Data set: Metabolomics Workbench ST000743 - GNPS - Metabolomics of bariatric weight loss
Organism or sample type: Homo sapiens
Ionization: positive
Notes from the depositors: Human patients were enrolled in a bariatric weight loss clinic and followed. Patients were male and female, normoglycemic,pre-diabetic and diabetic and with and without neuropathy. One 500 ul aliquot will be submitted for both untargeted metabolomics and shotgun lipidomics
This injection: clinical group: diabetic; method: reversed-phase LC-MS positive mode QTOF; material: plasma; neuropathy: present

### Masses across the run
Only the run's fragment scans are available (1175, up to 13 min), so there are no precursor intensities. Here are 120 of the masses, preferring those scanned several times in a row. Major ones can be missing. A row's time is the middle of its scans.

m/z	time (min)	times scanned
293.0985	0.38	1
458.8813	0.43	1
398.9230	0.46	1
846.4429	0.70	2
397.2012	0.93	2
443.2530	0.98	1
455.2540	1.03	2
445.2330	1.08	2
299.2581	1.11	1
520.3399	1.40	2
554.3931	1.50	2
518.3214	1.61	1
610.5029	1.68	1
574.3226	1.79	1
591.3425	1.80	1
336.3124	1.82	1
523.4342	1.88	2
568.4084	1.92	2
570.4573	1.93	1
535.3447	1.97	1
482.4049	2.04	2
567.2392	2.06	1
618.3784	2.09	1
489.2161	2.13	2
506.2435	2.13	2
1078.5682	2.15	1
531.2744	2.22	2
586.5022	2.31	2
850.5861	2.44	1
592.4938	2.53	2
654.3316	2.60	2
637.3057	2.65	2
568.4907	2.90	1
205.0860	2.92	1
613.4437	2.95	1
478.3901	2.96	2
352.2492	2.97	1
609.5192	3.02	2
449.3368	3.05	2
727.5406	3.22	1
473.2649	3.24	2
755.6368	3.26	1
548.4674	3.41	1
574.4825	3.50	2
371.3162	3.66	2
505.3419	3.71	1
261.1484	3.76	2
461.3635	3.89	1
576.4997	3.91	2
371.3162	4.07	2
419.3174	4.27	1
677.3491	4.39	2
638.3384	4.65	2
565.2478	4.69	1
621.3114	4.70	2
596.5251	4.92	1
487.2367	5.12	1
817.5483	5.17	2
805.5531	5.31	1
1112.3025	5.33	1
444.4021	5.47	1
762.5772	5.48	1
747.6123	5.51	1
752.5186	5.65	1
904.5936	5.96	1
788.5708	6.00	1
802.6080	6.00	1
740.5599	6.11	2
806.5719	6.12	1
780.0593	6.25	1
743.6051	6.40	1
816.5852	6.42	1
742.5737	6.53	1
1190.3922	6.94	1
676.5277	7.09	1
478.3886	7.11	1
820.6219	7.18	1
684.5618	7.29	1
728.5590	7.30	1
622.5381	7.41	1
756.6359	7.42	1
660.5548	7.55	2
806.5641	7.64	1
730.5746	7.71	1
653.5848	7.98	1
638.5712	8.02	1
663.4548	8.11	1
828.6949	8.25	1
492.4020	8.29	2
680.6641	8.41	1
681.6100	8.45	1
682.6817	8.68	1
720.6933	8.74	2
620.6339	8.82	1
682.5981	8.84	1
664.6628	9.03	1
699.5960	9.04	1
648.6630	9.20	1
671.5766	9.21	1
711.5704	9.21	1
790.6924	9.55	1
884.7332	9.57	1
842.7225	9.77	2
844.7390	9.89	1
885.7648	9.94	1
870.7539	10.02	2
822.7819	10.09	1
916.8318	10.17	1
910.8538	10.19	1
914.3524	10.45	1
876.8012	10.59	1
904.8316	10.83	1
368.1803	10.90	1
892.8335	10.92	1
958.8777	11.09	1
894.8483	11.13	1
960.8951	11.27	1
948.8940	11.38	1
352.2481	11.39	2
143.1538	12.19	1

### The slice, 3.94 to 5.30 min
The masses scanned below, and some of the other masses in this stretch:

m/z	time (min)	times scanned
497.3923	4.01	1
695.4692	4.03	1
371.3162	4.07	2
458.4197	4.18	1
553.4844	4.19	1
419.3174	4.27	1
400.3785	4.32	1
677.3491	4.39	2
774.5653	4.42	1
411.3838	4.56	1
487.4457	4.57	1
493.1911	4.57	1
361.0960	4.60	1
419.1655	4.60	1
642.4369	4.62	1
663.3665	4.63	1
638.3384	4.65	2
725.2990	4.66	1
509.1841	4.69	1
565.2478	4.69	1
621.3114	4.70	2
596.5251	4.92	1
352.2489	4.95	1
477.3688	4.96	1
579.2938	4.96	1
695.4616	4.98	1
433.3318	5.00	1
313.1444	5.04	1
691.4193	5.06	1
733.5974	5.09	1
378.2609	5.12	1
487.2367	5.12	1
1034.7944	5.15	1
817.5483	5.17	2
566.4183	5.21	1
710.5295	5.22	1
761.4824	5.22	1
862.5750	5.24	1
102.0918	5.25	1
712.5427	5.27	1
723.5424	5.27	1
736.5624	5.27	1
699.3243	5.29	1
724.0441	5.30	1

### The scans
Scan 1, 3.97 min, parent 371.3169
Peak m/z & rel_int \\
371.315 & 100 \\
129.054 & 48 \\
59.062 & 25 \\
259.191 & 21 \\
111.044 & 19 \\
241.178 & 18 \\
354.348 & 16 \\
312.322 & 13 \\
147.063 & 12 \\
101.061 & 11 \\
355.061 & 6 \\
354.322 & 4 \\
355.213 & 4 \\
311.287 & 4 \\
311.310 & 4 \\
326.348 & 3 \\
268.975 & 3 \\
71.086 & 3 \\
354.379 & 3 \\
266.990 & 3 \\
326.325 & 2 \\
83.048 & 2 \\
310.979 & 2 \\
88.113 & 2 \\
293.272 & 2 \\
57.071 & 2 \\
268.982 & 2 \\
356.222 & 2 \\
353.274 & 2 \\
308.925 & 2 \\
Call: Ion formula C22H43O4+; adduct and structure open. This scan alone may not settle the call.

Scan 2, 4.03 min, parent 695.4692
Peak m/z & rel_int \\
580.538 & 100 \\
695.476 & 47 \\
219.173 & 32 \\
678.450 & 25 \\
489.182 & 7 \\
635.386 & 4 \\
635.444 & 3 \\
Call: Ion formula probably C40H63N4O6+.

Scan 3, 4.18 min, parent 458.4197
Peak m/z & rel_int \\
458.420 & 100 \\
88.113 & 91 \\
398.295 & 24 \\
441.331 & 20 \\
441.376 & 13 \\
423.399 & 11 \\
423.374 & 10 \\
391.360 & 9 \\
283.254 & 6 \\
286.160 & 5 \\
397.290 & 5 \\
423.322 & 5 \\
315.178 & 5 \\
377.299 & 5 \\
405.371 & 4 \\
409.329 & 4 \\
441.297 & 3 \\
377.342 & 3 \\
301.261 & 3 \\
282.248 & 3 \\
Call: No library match. Formula candidates: C27H56NO4+ 0.08. Small ions: 88.113 C5H14N+.

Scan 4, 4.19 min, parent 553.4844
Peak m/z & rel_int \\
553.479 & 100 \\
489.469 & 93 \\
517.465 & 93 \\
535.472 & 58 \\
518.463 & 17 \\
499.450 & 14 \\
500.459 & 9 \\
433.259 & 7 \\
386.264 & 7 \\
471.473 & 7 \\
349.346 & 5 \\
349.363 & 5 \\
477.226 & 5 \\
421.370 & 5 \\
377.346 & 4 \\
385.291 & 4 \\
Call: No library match. Formula candidates: C34H65O5+ 0.83. Top candidate: [M+H]+ of C34H64O5. Under C34H65O5+: assigned ions: 535.472 C34H63O4+, 499.450 C34H59O2+, 489.469 C33H61O2+, 349.346 C24H45O+. Losses from the precursor: H2O to 535.472, 3 H2O to 499.450, CH2O2 + H2O to 489.469.

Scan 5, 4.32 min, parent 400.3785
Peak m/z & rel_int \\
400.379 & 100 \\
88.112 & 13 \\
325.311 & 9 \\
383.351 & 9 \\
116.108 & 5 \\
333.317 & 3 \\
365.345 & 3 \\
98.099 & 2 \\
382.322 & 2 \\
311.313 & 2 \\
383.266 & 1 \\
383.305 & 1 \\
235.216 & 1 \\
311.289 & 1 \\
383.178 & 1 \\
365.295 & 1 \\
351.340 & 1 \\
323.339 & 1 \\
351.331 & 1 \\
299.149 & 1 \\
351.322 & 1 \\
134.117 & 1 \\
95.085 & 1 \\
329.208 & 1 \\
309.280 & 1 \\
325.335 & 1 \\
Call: Ion formula probably C24H50NO3+. This scan alone may not settle the call. Estimated probability 0.87.
Assigned peaks:
- m/z 88.112 C5H14N+
- m/z 95.085 C7H11+
- m/z 116.108 C6H14NO+
- m/z 134.117 C6H16NO2+
- m/z 325.311 C21H41O2+
- m/z 383.351 C24H47O3+
- m/z 400.379 C24H50NO3+ (precursor)

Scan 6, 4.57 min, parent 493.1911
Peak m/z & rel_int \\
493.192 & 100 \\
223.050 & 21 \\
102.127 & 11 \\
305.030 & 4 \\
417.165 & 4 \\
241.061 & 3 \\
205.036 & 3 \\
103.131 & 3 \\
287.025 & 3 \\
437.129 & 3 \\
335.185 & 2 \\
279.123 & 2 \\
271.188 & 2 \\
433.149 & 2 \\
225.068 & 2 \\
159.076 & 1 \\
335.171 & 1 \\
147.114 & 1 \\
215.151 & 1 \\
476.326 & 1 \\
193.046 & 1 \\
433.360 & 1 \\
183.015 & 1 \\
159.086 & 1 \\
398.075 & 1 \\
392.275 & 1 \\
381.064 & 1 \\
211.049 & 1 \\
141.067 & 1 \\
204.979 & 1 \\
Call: Ion formula probably C25H35O6P2+. This scan alone may not settle the call.

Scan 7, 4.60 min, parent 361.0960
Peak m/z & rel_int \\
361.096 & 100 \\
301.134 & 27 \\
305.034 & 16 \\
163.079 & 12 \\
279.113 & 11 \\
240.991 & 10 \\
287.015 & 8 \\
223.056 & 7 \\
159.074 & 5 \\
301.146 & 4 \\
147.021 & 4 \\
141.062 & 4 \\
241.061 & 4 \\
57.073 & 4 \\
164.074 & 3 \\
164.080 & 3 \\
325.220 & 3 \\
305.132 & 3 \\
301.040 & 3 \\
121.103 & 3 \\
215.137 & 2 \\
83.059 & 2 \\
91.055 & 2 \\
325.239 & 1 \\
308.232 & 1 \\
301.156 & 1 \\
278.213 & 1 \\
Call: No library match. Formula: undetermined. Losses from the precursor: C4H8 to 305.034. Small ions: 91.055 C7H7+.

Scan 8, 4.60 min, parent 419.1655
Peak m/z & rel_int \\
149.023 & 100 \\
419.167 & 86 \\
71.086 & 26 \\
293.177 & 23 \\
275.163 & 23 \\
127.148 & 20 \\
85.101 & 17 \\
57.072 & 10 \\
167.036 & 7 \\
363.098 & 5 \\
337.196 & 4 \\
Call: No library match. Formula: undetermined. Small ions: 127.148 C9H19+, 85.101 C6H13+, 71.086 C5H11+.

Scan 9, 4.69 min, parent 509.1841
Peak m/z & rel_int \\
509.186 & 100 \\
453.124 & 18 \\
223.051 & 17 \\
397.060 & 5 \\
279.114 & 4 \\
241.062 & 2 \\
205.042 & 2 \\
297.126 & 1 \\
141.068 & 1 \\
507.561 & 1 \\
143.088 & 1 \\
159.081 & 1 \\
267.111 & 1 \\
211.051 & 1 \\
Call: Likely metal adduct ion. Estimated probability 0.66.

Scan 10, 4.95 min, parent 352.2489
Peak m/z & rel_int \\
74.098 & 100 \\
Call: Ion formula C20H34NO4+; adduct and structure open. This scan alone may not settle the call.

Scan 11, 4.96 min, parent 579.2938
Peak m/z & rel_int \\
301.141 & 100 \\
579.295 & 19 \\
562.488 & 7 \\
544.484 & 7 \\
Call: Ion formula probably C32H44NaO8+. This scan alone may not settle the call. Estimated probability 0.83.

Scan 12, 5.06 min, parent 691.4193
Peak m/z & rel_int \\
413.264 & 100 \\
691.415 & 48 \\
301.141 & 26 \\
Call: Likely formula C40H60O8 ([M+Na]+, ion C40H60NaO8+). Estimated probability 0.75.
Assigned peaks:
- m/z 413.264 C24H38NaO4+
- m/z 691.415 C40H60NaO8+ (precursor)

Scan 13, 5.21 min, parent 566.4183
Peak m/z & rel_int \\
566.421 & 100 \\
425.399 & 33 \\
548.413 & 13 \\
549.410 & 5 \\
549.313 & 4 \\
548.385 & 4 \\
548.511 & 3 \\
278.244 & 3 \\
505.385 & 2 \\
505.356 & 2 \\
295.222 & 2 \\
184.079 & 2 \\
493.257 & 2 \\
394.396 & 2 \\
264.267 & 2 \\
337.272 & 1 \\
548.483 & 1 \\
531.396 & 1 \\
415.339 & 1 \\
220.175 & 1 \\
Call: Ion formula probably C29H61NO7P+. Estimated probability 0.80. Class: Glycerophospholipids. This scan alone may not settle the call.
Assigned peaks:
- m/z 264.267 C18H34N+
- m/z 425.399 C27H53O3+
- m/z 566.421 C29H61NO7P+ (precursor)

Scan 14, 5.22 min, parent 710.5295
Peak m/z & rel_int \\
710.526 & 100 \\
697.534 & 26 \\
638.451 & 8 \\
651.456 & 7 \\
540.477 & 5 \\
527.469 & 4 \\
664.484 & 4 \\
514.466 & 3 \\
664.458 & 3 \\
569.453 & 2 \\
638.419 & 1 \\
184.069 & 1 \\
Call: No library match. Formula: undetermined. Losses from the precursor: C2H6O to 664.484, C3H9N to 651.456.

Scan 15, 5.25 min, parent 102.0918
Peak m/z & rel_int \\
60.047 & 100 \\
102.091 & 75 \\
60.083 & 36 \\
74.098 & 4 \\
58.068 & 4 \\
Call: Ion formula probably C5H12NO+.

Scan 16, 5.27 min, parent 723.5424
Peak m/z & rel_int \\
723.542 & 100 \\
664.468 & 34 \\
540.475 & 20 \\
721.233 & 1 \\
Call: A weak lead: SM 34:2;O2, C39H77N2O6P, [M+Na]+. Estimated probability 0.55.
Assigned peaks:
- m/z 664.468 C36H68NNaO6P+
- m/z 723.542 C39H77N2NaO6P+ (precursor)

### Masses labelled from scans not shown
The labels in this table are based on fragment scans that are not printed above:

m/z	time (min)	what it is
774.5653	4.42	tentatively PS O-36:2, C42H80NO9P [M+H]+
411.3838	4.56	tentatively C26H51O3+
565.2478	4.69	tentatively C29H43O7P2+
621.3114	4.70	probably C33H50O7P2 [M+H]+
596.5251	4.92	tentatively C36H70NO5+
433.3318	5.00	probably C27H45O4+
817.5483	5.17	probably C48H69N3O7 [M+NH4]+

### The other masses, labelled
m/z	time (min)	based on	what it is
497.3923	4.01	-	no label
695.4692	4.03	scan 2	tentatively C40H63N4O6+
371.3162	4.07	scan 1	probably C22H43O4+
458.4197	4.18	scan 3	no label
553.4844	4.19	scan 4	no label
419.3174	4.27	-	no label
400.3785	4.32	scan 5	tentatively C24H50NO3+
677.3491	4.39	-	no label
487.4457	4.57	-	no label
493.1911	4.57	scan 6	tentatively C25H35O6P2+
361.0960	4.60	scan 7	no label
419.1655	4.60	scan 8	no label
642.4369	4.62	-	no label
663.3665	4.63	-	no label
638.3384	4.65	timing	probably [M+NH4]+ of the molecule that gives 621.3114 (C33H50O7P2)
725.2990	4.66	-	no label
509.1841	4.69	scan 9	probably a metal adduct ion
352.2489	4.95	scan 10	probably C20H34NO4+
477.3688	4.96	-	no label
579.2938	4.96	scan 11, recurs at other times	tentatively C32H44NaO8+ (perhaps background, or a peak's tail)
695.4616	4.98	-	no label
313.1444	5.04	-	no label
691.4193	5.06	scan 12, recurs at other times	probably C40H60O8 [M+Na]+ (perhaps background, or a peak's tail)
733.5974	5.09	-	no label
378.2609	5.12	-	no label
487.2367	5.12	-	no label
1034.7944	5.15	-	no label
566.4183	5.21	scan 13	tentatively C29H61NO7P+
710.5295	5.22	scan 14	no label
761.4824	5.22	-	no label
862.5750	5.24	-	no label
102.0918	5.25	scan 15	tentatively C5H12NO+
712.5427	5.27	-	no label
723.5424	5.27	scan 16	tentatively SM 34:2;O2, C39H77N2O6P [M+Na]+
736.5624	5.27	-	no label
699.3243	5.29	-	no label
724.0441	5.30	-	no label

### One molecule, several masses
- At 4.70 min, 2 masses probably come from one molecule, C33H50O7P2: 621.3114 [M+H]+ and 638.3384 [M+NH4]+.